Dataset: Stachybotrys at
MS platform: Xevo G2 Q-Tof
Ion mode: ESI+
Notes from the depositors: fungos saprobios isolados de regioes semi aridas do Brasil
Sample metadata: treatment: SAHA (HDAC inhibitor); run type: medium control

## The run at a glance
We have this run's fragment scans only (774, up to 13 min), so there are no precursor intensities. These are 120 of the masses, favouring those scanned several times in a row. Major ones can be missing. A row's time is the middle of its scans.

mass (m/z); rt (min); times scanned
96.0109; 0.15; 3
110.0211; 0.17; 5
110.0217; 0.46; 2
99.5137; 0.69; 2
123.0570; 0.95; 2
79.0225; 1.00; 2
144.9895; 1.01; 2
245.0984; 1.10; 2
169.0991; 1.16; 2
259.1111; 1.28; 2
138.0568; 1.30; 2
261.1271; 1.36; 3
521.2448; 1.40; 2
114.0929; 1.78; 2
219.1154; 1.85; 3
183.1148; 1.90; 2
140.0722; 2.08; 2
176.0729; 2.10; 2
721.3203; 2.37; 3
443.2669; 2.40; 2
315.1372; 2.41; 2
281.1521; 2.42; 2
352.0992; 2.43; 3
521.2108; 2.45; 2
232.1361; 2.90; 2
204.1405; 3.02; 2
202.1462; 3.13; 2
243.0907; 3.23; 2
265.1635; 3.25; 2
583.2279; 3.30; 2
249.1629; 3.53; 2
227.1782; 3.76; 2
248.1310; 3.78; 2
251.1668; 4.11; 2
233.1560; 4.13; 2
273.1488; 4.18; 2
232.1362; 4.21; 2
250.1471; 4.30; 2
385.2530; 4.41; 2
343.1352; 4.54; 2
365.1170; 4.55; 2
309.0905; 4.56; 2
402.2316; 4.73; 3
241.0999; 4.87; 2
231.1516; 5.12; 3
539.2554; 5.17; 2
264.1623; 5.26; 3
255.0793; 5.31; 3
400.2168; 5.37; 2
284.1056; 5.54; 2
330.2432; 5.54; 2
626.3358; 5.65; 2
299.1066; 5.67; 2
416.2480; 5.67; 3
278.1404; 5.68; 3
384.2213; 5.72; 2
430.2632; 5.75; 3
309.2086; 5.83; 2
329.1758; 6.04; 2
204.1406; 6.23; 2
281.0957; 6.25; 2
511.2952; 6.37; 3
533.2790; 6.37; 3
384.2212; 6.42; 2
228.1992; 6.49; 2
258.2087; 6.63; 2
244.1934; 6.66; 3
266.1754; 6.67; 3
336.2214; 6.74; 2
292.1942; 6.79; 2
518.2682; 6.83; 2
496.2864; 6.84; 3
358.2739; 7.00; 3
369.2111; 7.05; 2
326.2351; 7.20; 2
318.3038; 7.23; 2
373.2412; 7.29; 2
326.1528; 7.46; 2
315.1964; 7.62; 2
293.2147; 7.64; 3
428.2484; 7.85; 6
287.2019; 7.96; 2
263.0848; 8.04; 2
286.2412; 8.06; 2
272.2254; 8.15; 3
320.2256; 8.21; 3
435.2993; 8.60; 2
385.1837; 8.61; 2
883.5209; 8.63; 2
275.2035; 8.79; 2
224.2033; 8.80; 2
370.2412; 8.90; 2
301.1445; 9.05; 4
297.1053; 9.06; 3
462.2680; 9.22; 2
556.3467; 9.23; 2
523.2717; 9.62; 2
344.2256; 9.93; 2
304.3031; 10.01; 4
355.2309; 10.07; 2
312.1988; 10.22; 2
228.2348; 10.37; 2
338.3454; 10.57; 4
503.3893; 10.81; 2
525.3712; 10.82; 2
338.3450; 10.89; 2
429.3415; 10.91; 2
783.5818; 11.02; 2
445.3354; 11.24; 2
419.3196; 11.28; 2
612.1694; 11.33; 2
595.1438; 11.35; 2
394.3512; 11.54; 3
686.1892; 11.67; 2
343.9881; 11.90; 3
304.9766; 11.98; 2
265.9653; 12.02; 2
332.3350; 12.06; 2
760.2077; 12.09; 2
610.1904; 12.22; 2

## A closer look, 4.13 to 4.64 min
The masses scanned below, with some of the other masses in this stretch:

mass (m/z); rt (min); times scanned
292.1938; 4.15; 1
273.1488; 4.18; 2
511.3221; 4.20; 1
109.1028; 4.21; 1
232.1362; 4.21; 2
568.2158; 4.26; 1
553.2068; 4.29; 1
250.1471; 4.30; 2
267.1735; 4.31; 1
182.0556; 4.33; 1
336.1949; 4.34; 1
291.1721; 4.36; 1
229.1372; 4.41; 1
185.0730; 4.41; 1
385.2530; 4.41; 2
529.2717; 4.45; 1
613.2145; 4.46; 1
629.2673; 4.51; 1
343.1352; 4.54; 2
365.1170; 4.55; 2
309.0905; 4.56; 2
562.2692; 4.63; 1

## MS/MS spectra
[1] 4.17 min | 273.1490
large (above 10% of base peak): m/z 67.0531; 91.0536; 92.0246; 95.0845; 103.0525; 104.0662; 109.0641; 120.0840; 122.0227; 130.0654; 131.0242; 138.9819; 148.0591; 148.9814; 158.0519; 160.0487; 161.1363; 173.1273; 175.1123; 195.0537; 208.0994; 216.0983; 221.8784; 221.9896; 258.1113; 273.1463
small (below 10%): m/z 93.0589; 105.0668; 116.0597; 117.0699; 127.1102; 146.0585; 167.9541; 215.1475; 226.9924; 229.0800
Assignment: Tentative composition C15H22NaO3+. A better scan would help confirm this.

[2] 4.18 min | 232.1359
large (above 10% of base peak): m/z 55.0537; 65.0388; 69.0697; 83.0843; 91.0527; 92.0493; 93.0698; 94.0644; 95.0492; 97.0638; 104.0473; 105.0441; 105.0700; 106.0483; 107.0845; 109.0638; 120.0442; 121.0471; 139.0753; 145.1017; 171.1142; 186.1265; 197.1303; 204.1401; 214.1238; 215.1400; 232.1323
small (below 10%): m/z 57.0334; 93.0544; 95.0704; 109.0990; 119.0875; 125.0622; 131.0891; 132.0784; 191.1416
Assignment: Ion formula C14H18NO2+; adduct and structure open.
Fragment ions:
  55.0537 C4H7+
  57.0334 C3H5O+
  65.0388 C5H5+
  69.0697 C5H9+
  83.0843 C6H11+
  92.0493 C6H6N+
  93.0698 C7H9+
  94.0644 C6H8N+
  95.0492 C6H7O+
  97.0638 C6H9O+
  105.0700 C8H9+
  107.0845 C8H11+
  109.0638 C7H9O+
  120.0442 C7H6NO+
  139.0753 C8H11O2+ (loss of C6H7N)
  145.1017 C11H13+ (loss of C3H5NO2)
  186.1265 C13H16N+ (loss of CH2O2)
  232.1323 C14H18NO2+ precursor

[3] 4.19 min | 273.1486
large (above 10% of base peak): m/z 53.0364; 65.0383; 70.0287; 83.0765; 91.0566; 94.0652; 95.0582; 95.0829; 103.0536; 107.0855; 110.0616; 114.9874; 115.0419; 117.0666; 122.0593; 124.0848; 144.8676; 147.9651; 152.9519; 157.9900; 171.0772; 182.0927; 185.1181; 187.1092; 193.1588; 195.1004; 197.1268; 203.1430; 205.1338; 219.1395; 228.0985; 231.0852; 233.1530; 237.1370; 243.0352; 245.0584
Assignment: Tentative composition C15H22NaO3+.

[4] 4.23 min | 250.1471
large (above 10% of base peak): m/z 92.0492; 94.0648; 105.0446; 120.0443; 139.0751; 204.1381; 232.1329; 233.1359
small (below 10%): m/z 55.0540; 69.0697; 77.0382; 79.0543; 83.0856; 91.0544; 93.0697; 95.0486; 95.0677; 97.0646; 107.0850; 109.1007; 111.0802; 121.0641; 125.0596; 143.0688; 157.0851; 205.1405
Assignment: Ion formula C14H20NO3+; adduct and structure open. Likely class: Benzene and substituted derivatives.
Fragment ions:
  55.0540 C4H7+
  77.0382 C6H5+
  83.0856 C6H11+
  91.0544 C7H7+
  92.0492 C6H6N+
  94.0648 C6H8N+
  95.0486 C6H7O+
  97.0646 C6H9O+
  111.0802 C7H11O+
  120.0443 C7H6NO+
  139.0751 C8H11O2+
  204.1381 C13H18NO+ (loss of CH2O2)
  232.1329 C14H18NO2+ (loss of H2O)

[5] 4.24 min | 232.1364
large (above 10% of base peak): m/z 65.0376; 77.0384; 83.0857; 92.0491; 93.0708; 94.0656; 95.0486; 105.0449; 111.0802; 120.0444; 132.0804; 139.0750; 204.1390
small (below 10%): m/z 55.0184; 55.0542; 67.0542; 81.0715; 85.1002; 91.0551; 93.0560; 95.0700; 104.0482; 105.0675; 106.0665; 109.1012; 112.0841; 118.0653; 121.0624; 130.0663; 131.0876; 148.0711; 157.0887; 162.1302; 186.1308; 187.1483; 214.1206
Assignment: Ion formula C14H18NO2+; adduct and structure open.
Fragment ions:
  55.0184 C3H3O+
  55.0542 C4H7+
  65.0376 C5H5+
  67.0542 C5H7+
  77.0384 C6H5+
  83.0857 C6H11+
  85.1002 C6H13+
  91.0551 C7H7+
  92.0491 C6H6N+
  93.0708 C7H9+
  94.0656 C6H8N+
  95.0486 C6H7O+
  104.0482 C7H6N+
  111.0802 C7H11O+
  120.0444 C7H6NO+
  132.0804 C9H10N+
  139.0750 C8H11O2+ (loss of C6H7N)
  204.1390 C13H18NO+ (loss of CO)

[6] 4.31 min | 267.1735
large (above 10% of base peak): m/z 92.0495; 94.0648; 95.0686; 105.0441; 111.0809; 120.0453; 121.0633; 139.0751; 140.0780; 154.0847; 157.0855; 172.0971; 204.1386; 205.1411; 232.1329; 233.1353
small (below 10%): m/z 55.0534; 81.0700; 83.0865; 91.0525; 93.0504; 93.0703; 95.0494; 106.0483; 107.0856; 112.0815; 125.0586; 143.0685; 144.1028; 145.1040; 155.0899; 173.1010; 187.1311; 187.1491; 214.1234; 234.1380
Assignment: Likely 8-anilino-8-oxooctanoic acid, O=C(O)CCCCCCC(=O)Nc1ccccc1 (C14H19NO3, [M+NH4]+).
Possible structures for C14H19NO3 [M+NH4]+ (probability):
  8-anilino-8-oxooctanoic acid, O=C(O)CCCCCCC(=O)Nc1ccccc1 82%
  none of these 18%
Fragment ions:
  55.0534 C4H7+
  83.0865 C6H11+
  92.0495 C6H6N+ (piece *Nc1ccccc1)
  93.0703 C7H9+
  94.0648 C6H8N+ (piece *Nc1ccccc1)
  95.0494 C6H7O+
  105.0441 C6H5N2+
  107.0856 C8H11+
  111.0809 C7H11O+
  120.0453 C7H6NO+ (piece *C(=O)Nc1ccccc1)
  125.0586 C7H9O2+
  139.0751 C8H11O2+
  157.0855 C8H13O3+ (piece *C(=O)CCCCCCC(=O)O)
  172.0971 C8H14NO3+ (piece *NC(=O)CCCCCCC(=O)O)
  204.1386 C13H18NO+ (piece *CCCCCCC(=O)Nc1ccccc1)
  214.1234 C14H16NO+ (loss of 2 H2O + NH3)
  232.1329 C14H18NO2+ (loss of H2O + NH3)

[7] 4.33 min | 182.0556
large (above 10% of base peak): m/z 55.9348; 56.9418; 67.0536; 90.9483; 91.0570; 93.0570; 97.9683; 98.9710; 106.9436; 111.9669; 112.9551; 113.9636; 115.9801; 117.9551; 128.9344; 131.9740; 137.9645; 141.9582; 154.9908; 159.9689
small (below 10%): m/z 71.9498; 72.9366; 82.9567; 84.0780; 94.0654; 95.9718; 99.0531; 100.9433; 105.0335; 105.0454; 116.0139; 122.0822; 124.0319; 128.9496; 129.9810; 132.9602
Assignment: Small ions: 67.0536 C5H7+.

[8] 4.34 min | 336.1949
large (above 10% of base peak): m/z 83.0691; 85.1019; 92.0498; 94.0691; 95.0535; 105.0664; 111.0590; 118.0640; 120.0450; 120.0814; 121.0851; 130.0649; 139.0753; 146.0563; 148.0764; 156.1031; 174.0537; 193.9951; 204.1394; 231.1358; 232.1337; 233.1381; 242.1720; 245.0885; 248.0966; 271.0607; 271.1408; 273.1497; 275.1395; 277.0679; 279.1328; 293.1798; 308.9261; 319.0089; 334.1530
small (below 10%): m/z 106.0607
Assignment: Small ions: 130.0649 C9H8N+, 121.0851 C5H13O3+, 120.0814 C8H10N+, 92.0498 C6H6N+, 85.1019 C6H13+.

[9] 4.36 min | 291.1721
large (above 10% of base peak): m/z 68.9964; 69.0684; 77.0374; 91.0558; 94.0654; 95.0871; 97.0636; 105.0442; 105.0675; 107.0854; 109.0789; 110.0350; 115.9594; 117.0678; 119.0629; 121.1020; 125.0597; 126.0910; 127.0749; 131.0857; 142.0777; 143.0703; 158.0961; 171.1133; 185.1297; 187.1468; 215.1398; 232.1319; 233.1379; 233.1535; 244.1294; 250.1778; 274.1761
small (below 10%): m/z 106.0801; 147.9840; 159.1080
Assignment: Tentative composition C16H23N2O3+. Another ion of the same compound would help confirm this.
Fragment ions:
  68.9964 C3HO2+
  77.0374 C6H5+
  94.0654 C6H8N+
  97.0636 C6H9O+
  105.0442 C6H5N2+
  107.0854 C8H11+
  110.0350 C6H6O2+•
  121.1020 C9H13+
  125.0597 C7H9O2+
  126.0910 C7H12NO+
  127.0749 C7H11O2+
  131.0857 C10H11+
  142.0777 C11H10+•
  143.0703 C7H11O3+
  158.0961 C11H12N+
  171.1133 C8H15N2O2+
  187.1468 C14H19+
  215.1398 C10H19N2O3+ (loss of C6H4)
  232.1319 C14H18NO2+ (loss of C2H5NO)
  233.1535 C15H21O2+ (loss of CH2N2O)

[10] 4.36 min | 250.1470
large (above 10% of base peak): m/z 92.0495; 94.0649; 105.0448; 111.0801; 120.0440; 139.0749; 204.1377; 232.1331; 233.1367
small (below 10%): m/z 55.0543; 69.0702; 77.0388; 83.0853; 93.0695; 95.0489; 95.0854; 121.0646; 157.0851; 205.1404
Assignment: Appears at about the same time as scan 6, and together they fit one molecule, C14H19NO3, as [M+NH4]+ there and [M+H]+ here. That would make the ion C14H20NO3+.
Fragment ions:
  55.0543 C4H7+
  92.0495 C6H6N+
  93.0695 C7H9+
  94.0649 C6H8N+
  95.0489 C6H7O+
  111.0801 C7H11O+
  120.0440 C7H6NO+
  139.0749 C8H11O2+
  204.1377 C13H18NO+ (loss of CH2O2)
  232.1331 C14H18NO2+ (loss of H2O)

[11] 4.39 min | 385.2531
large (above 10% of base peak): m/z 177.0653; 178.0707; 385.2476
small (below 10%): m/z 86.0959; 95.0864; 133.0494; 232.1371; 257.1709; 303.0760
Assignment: Ion C23H33N2O3+, likely [M+H]+ of C23H32N2O3; structure open.
Fragment ions:
  86.0959 C5H12N+
  95.0864 C7H11+
  177.0653 C9H9N2O2+
  385.2476 C23H33N2O3+ precursor

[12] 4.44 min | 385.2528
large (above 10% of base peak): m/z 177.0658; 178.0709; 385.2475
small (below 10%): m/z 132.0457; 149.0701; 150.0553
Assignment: Ion C23H33N2O3+, likely [M+H]+ of C23H32N2O3; structure open. Likely class: Isoindoles and derivatives.
Possible structures for C23H32N2O3 [M+H]+ (probability):
  CC1CCC2C(C)(C)C(O)CCC2(C)C12Cc1c(O)cc3c(c1O2)C(N)=NC3 12%
  CC1CCC2C(C)(C)C(O)CCC2(C)C12Cc1c(O)cc3c(c1O2)CNC3=N 5%
  none of these 83%
Fragment ions:
  177.0658 C9H9N2O2+
  385.2475 C23H33N2O3+ precursor

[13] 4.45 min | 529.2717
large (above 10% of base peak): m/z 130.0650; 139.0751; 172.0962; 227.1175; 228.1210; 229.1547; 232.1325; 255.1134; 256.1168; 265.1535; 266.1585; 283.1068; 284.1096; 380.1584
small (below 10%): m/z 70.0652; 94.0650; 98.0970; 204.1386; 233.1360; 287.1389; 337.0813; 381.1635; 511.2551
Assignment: Tentative composition C27H37N4O7+. Another ion of the same compound would help confirm this.
Fragment ions:
  70.0652 C4H8N+
  94.0650 C6H8N+
  98.0970 C6H12N+
  130.0650 C9H8N+
  139.0751 C8H11O2+
  172.0962 C8H14NO3+
  204.1386 C13H18NO+
  227.1175 C14H15N2O+
  229.1547 C11H21N2O3+
  232.1325 C14H18NO2+
  255.1134 C15H15N2O2+
  265.1535 C14H21N2O3+
  283.1068 C16H15N2O3+
  380.1584 C21H22N3O4+
  511.2551 C27H35N4O6+ (loss of H2O)

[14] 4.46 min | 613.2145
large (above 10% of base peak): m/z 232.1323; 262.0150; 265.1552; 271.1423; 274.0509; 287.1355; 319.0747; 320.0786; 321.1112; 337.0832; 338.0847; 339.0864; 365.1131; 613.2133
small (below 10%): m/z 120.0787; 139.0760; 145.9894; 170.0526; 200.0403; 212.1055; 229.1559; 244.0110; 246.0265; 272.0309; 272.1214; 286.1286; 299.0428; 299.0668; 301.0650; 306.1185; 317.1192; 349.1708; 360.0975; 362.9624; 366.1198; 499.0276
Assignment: Formula candidates: C23H37N2O17+, score 0.18. Small ions: 139.0760 C8H11O2+.

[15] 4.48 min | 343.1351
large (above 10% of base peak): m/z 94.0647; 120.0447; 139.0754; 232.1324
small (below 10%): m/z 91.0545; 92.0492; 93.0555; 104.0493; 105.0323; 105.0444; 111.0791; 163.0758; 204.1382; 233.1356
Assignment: Formula candidates: C15H23N2O5S+, score 0.17. Small ions: 105.0444 C6H5N2+, 104.0493 C7H6N+, 94.0647 C6H8N+, 92.0492 C6H6N+.

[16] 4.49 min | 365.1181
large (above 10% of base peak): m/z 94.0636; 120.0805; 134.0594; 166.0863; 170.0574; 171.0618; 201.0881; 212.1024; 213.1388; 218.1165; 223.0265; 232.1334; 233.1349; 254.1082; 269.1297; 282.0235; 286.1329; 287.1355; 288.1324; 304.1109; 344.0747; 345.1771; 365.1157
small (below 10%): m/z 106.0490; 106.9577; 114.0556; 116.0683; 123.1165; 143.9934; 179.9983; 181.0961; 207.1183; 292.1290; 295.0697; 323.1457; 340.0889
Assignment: Small ions: 123.1165 C9H15+, 120.0805 C8H10N+, 114.0556 C5H8NO2+, 106.0490 C3H8NO3+.

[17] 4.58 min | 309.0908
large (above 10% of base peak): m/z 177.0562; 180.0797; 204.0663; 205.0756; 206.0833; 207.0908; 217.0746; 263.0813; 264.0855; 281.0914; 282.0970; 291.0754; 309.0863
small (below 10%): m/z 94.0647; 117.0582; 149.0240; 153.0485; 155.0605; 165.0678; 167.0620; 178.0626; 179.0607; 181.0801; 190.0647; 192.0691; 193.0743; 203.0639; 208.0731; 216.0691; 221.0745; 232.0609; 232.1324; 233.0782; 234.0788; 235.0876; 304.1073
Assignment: [M+H]+ of C17H12N2O4; best candidate, uncertain: Flazin, O=C(O)c1cc2c([nH]c3ccccc32)c(-c2ccc(CO)o2)n1.
Possible structures for C17H12N2O4 [M+H]+ (probability):
  Flazin, O=C(O)c1cc2c([nH]c3ccccc32)c(-c2ccc(CO)o2)n1 51%
  O=C1c2ncccc2-c2[nH]c(=O)c3cc(CO)c(CO)cc3c21 3%
  none of these 46%
Fragment ions:
  149.0240 C8H5O3+
  155.0605 C10H7N2+
  177.0562 C13H7N+•
  179.0607 C12H7N2+
  180.0797 C13H10N+
  190.0647 C14H8N+
  204.0663 C11H10NO3+
  205.0756 C14H9N2+
  206.0833 C14H10N2+•
  207.0908 C14H11N2+
  217.0746 C15H9N2+ (loss of C2H4O4)
  232.0609 C12H10NO4+ (loss of C5H3N)
  235.0876 C15H11N2O+ (loss of C2H2O3)
  263.0813 C16H11N2O2+ (loss of CH2O2)
  281.0914 C16H13N2O3+ (loss of CO)
  291.0754 C17H11N2O3+ (loss of H2O)
  309.0863 C17H13N2O4+ precursor

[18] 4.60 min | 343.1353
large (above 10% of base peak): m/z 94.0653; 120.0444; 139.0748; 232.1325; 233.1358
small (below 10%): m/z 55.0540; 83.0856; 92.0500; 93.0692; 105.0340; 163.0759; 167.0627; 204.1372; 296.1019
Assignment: Small ions: 94.0653 C6H8N+, 92.0500 C6H6N+.

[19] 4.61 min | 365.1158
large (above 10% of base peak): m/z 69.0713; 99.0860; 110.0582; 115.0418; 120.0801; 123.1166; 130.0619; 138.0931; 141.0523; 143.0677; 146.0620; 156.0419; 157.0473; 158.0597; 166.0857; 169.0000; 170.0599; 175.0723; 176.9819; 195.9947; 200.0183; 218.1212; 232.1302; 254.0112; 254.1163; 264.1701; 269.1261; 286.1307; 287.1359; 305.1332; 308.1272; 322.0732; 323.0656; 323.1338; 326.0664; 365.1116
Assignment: Neutral losses: C3H6 to 323.0656. Small ions: 123.1166 C9H15+, 120.0801 C8H10N+.

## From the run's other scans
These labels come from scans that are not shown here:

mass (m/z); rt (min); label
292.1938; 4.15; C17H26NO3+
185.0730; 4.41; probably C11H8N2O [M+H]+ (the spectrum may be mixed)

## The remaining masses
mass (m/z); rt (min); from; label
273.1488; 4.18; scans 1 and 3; tentatively C15H22NaO3+
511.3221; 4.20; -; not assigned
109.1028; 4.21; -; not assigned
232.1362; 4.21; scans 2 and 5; C14H18NO2+
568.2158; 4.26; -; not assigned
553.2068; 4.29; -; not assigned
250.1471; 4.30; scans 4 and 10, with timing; probably [M+H]+ of the molecule that gives 267.1735 (likely 8-anilino-8-oxooctanoic acid)
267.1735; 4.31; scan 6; likely 8-anilino-8-oxooctanoic acid, C14H19NO3 [M+NH4]+
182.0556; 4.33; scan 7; not assigned
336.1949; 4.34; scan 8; not assigned
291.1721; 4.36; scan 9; tentatively C16H23N2O3+
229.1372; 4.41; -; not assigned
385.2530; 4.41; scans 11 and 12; probably C23H32N2O3 [M+H]+
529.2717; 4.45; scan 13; tentatively C27H37N4O7+
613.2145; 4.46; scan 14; not assigned
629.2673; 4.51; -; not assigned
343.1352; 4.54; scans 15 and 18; not assigned
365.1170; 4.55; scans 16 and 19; not assigned
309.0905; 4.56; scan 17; tentatively Flazin, C17H12N2O4 [M+H]+
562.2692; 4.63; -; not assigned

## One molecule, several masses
- At 4.31 min, 2 masses probably come from one molecule, likely 8-anilino-8-oxooctanoic acid (C14H19NO3): 267.1735 [M+NH4]+ and 250.1471 [M+H]+.